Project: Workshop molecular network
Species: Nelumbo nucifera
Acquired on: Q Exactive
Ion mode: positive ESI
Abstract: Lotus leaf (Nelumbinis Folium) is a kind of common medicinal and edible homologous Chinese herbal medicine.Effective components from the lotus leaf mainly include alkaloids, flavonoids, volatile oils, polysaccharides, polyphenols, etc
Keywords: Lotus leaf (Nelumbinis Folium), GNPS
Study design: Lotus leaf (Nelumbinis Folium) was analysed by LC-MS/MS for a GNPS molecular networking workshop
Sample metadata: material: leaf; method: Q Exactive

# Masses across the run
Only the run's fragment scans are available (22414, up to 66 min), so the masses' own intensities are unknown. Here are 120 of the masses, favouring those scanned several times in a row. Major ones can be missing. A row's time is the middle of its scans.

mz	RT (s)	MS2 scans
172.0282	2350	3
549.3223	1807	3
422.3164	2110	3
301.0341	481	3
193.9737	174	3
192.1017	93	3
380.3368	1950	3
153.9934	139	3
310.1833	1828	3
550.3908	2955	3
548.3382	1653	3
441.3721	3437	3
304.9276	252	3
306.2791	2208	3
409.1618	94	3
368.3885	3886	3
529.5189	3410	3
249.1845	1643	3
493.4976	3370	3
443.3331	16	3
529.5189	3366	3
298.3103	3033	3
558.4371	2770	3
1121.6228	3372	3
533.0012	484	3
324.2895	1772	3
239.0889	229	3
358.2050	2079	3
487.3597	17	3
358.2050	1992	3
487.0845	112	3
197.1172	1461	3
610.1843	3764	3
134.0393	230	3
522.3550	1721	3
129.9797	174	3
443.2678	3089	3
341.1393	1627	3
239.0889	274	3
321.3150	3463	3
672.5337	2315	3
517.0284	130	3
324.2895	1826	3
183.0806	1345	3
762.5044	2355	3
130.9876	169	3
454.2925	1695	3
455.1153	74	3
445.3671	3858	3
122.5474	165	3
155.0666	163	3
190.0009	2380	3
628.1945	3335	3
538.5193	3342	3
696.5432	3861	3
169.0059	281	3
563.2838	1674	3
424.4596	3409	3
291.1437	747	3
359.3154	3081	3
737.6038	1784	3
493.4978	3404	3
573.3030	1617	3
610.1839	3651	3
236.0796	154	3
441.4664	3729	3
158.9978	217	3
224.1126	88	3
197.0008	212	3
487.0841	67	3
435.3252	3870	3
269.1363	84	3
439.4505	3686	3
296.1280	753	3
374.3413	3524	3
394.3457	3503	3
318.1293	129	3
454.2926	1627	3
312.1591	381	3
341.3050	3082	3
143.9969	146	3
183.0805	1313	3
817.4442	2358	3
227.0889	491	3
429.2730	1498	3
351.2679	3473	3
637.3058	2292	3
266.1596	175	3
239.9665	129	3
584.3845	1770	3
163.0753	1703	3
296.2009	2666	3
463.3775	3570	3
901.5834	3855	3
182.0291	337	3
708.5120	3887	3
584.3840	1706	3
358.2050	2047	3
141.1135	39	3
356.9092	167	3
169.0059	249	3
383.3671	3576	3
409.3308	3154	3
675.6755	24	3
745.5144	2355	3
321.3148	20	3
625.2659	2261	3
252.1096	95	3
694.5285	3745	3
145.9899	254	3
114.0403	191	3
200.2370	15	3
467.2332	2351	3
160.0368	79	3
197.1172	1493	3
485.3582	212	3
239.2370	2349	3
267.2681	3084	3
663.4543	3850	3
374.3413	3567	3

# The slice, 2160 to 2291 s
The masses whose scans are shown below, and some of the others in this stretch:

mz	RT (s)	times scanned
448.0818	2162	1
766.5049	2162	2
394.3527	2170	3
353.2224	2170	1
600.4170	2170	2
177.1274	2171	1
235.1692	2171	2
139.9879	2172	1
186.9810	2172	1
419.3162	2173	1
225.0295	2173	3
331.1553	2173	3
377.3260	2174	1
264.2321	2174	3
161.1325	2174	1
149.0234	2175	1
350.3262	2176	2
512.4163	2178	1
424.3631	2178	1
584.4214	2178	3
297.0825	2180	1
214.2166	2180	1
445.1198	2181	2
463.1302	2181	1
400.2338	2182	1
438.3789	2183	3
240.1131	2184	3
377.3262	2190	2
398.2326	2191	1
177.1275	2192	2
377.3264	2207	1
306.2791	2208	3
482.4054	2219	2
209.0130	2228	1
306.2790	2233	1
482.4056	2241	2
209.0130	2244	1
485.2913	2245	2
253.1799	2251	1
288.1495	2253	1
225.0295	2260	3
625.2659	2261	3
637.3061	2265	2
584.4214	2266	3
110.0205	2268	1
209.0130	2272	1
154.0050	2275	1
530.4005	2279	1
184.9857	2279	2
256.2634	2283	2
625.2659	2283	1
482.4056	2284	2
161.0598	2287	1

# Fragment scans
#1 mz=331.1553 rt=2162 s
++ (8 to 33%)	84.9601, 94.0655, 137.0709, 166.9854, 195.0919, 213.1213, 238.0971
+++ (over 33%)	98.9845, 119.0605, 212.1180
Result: Assigned ions: 238.0971 C14H12N3O+, 212.1180 C13H14N3+, 195.0919 C13H11N2+, 137.0709 C7H9N2O+, 119.0605 C7H7N2+, 94.0655 C6H8N+. Ion formula probably C20H19N4O+.
Possible structures for C20H18N4O [M+H]+ (probability): 0.34 1-(N,N'-diphenylcarbamimidoyl)-3-phenylurea, O=C(NC(=Nc1ccccc1)Nc1ccccc1)Nc1ccccc1 | 0.66 none of these

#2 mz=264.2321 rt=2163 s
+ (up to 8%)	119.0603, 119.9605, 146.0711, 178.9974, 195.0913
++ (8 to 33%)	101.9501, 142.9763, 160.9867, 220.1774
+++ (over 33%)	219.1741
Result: Composition C17H30NO+; not identified further.

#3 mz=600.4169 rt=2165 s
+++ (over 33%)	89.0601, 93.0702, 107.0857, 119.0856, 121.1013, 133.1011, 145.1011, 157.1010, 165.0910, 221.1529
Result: Fragments with one fitting formula: 157.1010 C12H13+, 145.1011 C11H13+, 121.1013 C9H13+, 119.0856 C9H11+, 89.0601 C4H9O2+. Possible markers: 89.0601 (polyethylene glycol unit). Formula: undetermined. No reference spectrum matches.

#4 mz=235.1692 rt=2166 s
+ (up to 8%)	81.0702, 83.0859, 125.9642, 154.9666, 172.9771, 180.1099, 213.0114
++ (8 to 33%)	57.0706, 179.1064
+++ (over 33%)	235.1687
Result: Precursor loses C4H8 to 179.1064. Fragments: 179.1064 C11H15O2+, 81.0702 C6H9+, 57.0706 C4H9+. Tentatively 3,5-Ditert-butyl-4-hydroxybenzaldehyde, CC(C)(C)c1cc(C=O)cc(C(C)(C)C)c1O or a related isomer (C15H22O2, [M+H]+).
Possible structures for C15H22O2 [M+H]+ (probability): 0.41 3,5-Ditert-butyl-4-hydroxybenzaldehyde, CC(C)(C)c1cc(C=O)cc(C(C)(C)C)c1O | 0.06 3,5-Di-tert-butylsalicylaldehyde, CC(C)(C)c1cc(C=O)c(O)c(C(C)(C)C)c1 | 0.53 none of these

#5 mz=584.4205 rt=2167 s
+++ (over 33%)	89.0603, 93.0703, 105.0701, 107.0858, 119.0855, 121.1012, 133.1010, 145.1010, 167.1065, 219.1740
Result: Fragments with one fitting formula: 145.1010 C11H13+, 133.1010 C10H13+, 121.1012 C9H13+, 119.0855 C9H11+, 93.0703 C7H9+. Formula: undetermined. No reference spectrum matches.

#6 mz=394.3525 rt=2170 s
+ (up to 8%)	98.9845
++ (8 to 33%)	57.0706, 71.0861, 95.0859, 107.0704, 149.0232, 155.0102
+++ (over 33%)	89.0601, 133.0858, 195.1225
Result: Ion formula probably C21H48NO5+.
Possible structures for C21H44O5 [M+NH4]+ (probability): 0.14 2-[2-[2-(2-tridecoxyethoxy)ethoxy]ethoxy]ethanol, CCCCCCCCCCCCCOCCOCCOCCOCCO | 0.04 2-[2-[2-(2-tridecan-7-yloxyethoxy)ethoxy]ethoxy]ethanol, CCCCCCC(CCCCCC)OCCOCCOCCOCCO | 0.04 CCCCCCCCCCCC(C)OCCOCCOCCOCCO (in silico) | 0.78 none of these

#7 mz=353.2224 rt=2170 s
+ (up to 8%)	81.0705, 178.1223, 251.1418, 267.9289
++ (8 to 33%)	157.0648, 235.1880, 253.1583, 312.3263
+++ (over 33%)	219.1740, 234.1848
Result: Ion formula probably C22H29N2O2+.

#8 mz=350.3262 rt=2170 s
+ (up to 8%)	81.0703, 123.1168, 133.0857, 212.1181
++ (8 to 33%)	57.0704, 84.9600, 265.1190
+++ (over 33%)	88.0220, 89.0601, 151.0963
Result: Tentatively 2-[2-(2-tridecoxyethoxy)ethoxy]ethanol, CCCCCCCCCCCCCOCCOCCOCCO or a related isomer (C19H40O4, [M+NH4]+).
Possible structures for C19H40O4 [M+NH4]+ (probability): 0.13 2-[2-(2-tridecoxyethoxy)ethoxy]ethanol, CCCCCCCCCCCCCOCCOCCOCCO | 0.87 none of these

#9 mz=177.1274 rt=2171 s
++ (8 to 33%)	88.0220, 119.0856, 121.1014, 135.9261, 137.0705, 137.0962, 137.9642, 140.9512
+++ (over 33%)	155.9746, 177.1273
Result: C12H17O+; most likely C12H16O as [M+H]+. No structure assigned. Much of the strong signal is not assigned to this ion.

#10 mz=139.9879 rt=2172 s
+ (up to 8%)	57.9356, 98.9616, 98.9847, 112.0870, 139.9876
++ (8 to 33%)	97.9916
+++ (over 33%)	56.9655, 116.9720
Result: Likely inorganic or metal-containing ion.

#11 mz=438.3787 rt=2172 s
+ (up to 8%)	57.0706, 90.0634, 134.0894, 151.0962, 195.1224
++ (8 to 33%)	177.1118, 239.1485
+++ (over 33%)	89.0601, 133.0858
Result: Assigned product ions: 239.1485 C10H23O6+, 151.0962 C6H15O4+. C23H52NO6+; most likely C23H48O6 as [M+NH4]+. No structure assigned.
Possible structures for C23H48O6 [M+NH4]+ (probability): 0.14 2-[2-[2-[2-(2-tridecoxyethoxy)ethoxy]ethoxy]ethoxy]ethanol, CCCCCCCCCCCCCOCCOCCOCCOCCOCCO | 0.09 CCCCCCCCCCCC(C)OCCOCCOCCOCCOCCO (in silico) | 0.03 CCCCCCCC(CCCCC)OCCOCCOCCOCCOCCO | 0.74 none of these

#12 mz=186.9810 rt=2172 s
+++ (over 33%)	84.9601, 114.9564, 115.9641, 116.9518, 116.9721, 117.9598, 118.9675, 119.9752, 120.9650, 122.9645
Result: Likely inorganic or metal-containing ion.

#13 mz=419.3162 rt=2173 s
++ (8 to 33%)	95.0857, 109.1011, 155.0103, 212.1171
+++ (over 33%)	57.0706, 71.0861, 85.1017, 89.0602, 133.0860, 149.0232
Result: Assigned ions: 149.0232 C8H5O3+, 71.0861 C5H11+, 57.0706 C4H9+. Tentatively Diisononyl phthalate, CC(C)CCCCCCOC(=O)c1ccccc1C(=O)OCCCCCCC(C)C or a related isomer (C26H42O4, [M+H]+). Class: Benzene and substituted derivatives.

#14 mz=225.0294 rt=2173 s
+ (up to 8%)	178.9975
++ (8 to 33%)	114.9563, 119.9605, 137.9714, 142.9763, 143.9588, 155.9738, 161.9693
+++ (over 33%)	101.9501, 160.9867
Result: Likely inorganic or metal-containing ion.

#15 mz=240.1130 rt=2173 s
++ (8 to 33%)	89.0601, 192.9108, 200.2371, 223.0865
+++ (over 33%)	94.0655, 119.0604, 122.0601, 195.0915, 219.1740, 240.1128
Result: C14H14N3O+; most likely C14H13N3O as [M+H]+. No structure assigned.

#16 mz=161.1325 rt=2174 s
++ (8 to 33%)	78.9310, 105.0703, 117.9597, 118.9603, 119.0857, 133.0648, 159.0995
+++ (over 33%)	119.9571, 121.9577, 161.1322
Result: Precursor loses C3H6 to 119.0857, C4H8 to 105.0703. Ion formula probably C12H17+. This spectrum alone may not be enough to confirm it. Much of the strong signal is not assigned to this ion.

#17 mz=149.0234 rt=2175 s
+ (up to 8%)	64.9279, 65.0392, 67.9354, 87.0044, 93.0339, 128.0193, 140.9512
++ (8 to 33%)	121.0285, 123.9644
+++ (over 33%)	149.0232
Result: Precursor loses CO to 121.0285. Ion formula probably C8H5O3+. May be an in-source fragment.

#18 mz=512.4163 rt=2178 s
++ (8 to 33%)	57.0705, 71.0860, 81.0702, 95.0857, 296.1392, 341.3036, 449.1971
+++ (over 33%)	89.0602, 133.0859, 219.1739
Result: Fragments: 133.0859 C6H13O3+, 89.0602 C4H9O2+. Ion formula probably C26H58NO8+.
Possible structures for C26H54O8 [M+NH4]+ (probability): 0.35 Dodecylheptaglycol, CCCCCCCCCCCCOCCOCCOCCOCCOCCOCCOCCO | 0.65 none of these

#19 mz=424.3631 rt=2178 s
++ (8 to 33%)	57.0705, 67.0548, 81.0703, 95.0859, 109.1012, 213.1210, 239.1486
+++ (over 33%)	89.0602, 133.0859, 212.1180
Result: Tentatively Laureth-5, CCCCCCCCCCCCOCCOCCOCCOCCOCCO or a related isomer (C22H46O6, [M+NH4]+).
Possible structures for C22H46O6 [M+NH4]+ (probability): 0.24 Laureth-5, CCCCCCCCCCCCOCCOCCOCCOCCOCCO | 0.03 CCCCCCC(C)CCCCOCCOCCOCCOCCOCCO | 0.03 CCCCCCCCC(C)CCOCCOCCOCCOCCOCCO | 0.70 none of these

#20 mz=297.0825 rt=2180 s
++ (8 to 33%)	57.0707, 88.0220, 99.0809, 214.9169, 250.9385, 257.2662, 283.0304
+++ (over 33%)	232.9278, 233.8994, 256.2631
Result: Formula: undetermined. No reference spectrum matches.

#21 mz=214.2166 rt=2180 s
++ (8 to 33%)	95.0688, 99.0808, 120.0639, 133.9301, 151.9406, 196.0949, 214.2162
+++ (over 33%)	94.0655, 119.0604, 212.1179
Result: Ion formula probably C13H28NO+.

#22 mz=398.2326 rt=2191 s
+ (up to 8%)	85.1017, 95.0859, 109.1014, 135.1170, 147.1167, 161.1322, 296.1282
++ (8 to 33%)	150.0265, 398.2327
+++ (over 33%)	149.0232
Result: Composition C24H32NO4+; not identified further.

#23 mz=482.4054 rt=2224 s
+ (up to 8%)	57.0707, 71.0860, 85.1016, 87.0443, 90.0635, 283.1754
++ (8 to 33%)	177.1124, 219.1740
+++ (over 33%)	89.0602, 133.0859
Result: C25H56NO7+; most likely C25H52O7 as [M+NH4]+. No structure assigned.

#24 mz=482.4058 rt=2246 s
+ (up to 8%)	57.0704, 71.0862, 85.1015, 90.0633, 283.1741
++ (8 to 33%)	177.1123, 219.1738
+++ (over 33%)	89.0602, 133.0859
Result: C25H56NO7+; most likely C25H52O7 as [M+NH4]+. No structure assigned.
Possible structures for C25H52O7 [M+NH4]+ (probability): 0.21 CCCCCCCCCCCCCOCCOCCOCCOCCOCCOCCO | 0.12 CCCCCCCCCCCC(C)OCCOCCOCCOCCOCCOCCO (in silico) | 0.03 CC(C)CCCCCCCCCCOCCOCCOCCOCCOCCOCCO | 0.64 none of these

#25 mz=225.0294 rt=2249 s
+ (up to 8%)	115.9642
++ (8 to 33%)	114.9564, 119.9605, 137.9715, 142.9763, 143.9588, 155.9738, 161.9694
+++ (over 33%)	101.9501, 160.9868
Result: Likely inorganic or metal-containing ion.

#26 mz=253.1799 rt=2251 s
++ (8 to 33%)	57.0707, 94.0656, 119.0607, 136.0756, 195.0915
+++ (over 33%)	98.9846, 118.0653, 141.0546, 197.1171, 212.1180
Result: Precursor loses C4H8 to 197.1171. C15H25O3+; most likely C15H24O3 as [M+H]+. No structure assigned. Much of the strong signal is not assigned to this ion.

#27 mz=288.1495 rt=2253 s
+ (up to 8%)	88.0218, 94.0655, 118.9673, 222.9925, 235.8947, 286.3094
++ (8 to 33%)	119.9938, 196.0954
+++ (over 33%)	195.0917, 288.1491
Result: Tentatively Triphenylguanidine, c1ccc(N=C(Nc2ccccc2)Nc2ccccc2)cc1 or a related isomer (C19H17N3, [M+H]+).
Possible structures for C19H17N3 [M+H]+ (probability): 0.34 Triphenylguanidine, c1ccc(N=C(Nc2ccccc2)Nc2ccccc2)cc1 | 0.03 C.I. Basic Red 9, N=C1C=CC(=C(c2ccc(N)cc2)c2ccc(N)cc2)C=C1 | 0.63 none of these

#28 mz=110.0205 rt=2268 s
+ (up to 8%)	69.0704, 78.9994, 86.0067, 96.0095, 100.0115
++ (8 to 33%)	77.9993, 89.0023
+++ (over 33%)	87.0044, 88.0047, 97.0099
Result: Likely inorganic or metal-containing ion. A better scan would help confirm this.

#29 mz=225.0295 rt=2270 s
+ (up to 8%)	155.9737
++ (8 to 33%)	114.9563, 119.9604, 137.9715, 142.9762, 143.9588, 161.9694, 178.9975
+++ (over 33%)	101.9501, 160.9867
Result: Likely inorganic or metal-containing ion.

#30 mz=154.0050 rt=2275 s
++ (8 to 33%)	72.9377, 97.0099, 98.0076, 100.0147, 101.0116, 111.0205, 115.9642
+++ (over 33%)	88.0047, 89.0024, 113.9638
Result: Likely inorganic or metal-containing ion. A better scan would help confirm this.

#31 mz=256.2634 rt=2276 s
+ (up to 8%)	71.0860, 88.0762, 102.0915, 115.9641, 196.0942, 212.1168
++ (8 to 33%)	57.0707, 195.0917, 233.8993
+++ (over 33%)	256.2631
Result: Assigned product ions: 102.0915 C5H12NO+, 88.0762 C4H10NO+, 57.0707 C4H9+. C16H34NO+; most likely C16H33NO as [M+H]+. No structure assigned.

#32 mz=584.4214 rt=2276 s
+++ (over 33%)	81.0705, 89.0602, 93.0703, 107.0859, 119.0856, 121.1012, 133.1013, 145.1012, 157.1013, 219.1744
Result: Fragments with one fitting formula: 145.1012 C11H13+, 133.1013 C10H13+, 121.1012 C9H13+, 119.0856 C9H11+, 93.0703 C7H9+. Formula: undetermined. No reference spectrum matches.

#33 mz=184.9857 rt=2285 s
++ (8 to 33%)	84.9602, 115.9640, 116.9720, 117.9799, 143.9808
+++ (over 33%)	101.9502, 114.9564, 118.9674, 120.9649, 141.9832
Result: Likely inorganic or metal-containing ion.

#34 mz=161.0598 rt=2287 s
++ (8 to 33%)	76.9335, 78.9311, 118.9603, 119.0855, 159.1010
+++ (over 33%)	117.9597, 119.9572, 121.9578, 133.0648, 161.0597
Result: Precursor loses CO to 133.0648. Ion formula probably C10H9O2+. Much of the strong signal is not assigned to this ion.

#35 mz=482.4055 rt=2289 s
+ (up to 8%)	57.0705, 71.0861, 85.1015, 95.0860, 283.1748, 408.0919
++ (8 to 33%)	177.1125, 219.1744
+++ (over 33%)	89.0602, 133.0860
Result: Peaks explained: 283.1748 C12H27O7+, 219.1744 C15H23O+, 71.0861 C5H11+, 57.0705 C4H9+. C25H56NO7+; most likely C25H52O7 as [M+NH4]+. No structure assigned.
Possible structures for C25H52O7 [M+NH4]+ (probability): 0.14 CCCCCCCCCCCCCOCCOCCOCCOCCOCCOCCO | 0.08 CCCCCCCCCCCC(C)OCCOCCOCCOCCOCCOCCO (in silico) | 0.78 none of these

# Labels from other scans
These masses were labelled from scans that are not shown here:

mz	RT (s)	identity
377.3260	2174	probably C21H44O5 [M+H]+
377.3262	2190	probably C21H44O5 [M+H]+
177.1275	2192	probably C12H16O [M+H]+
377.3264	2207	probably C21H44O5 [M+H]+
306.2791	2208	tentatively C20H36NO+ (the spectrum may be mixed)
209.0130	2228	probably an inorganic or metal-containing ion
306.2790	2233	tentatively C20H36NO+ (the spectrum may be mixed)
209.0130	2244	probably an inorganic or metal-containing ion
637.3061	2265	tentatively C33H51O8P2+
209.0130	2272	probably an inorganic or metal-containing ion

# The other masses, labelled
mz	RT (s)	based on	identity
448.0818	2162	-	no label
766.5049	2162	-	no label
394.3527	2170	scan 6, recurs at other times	tentatively C21H48NO5+ (perhaps background, or a peak's tail)
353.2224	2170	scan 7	tentatively C22H29N2O2+
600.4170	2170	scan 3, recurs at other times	no label (perhaps background, or a peak's tail)
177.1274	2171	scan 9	probably C12H16O [M+H]+ (the spectrum may be mixed)
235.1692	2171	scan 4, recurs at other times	tentatively 3,5-Ditert-butyl-4-hydroxybenzaldehyde or an isomer, C15H22O2 [M+H]+, usually a lab contaminant (perhaps background, or a peak's tail)
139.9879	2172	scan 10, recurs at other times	probably an inorganic or metal-containing ion (perhaps background, or a peak's tail)
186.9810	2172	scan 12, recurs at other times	probably an inorganic or metal-containing ion (perhaps background, or a peak's tail)
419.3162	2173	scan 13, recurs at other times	tentatively Diisononyl phthalate or an isomer, C26H42O4 [M+H]+, usually a lab contaminant (perhaps background, or a peak's tail)
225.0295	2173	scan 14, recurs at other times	probably an inorganic or metal-containing ion (perhaps background, or a peak's tail)
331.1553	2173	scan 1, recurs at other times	tentatively C20H19N4O+ (perhaps background, or a peak's tail)
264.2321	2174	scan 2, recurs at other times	C17H30NO+ (perhaps background, or a peak's tail)
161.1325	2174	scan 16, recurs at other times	tentatively C12H17+ (the spectrum may be mixed) (perhaps background, or a peak's tail)
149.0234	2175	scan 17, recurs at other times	tentatively C8H5O3+ (perhaps background, or a peak's tail)
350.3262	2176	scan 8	tentatively 2-[2-(2-tridecoxyethoxy)ethoxy]ethanol or an isomer, C19H40O4 [M+NH4]+, usually a lab contaminant
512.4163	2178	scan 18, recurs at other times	tentatively C26H58NO8+ (perhaps background, or a peak's tail)
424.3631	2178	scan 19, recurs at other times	tentatively Laureth-5 or an isomer, C22H46O6 [M+NH4]+, usually a lab contaminant (perhaps background, or a peak's tail)
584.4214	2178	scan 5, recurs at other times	no label (perhaps background, or a peak's tail)
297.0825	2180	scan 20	no label
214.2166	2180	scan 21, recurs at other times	tentatively C13H28NO+ (perhaps background, or a peak's tail)
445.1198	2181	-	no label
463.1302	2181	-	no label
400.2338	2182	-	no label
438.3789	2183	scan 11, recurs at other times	probably C23H48O6 [M+NH4]+ (perhaps background, or a peak's tail)
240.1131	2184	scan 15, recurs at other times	probably C14H13N3O [M+H]+ (perhaps background, or a peak's tail)
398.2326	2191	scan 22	C24H32NO4+
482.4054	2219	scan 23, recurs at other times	probably C25H52O7 [M+NH4]+ (perhaps background, or a peak's tail)
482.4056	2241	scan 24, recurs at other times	probably C25H52O7 [M+NH4]+ (perhaps background, or a peak's tail)
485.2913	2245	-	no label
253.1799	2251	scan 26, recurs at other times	probably C15H24O3 [M+H]+ (the spectrum may be mixed) (perhaps background, or a peak's tail)
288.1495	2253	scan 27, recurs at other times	tentatively Triphenylguanidine or an isomer, C19H17N3 [M+H]+, usually a lab contaminant (perhaps background, or a peak's tail)
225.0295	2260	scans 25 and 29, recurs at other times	probably an inorganic or metal-containing ion (perhaps background, or a peak's tail)
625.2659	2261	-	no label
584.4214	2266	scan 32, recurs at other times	no label (perhaps background, or a peak's tail)
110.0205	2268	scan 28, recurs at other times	probably an inorganic or metal-containing ion (perhaps background, or a peak's tail)
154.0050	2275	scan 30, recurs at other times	probably an inorganic or metal-containing ion (perhaps background, or a peak's tail)
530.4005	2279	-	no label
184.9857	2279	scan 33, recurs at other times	probably an inorganic or metal-containing ion (perhaps background, or a peak's tail)
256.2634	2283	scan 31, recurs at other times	probably C16H33NO [M+H]+ (perhaps background, or a peak's tail)
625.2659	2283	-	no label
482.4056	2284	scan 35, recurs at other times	probably C25H52O7 [M+NH4]+ (perhaps background, or a peak's tail)
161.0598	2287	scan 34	tentatively C10H9O2+ (the spectrum may be mixed)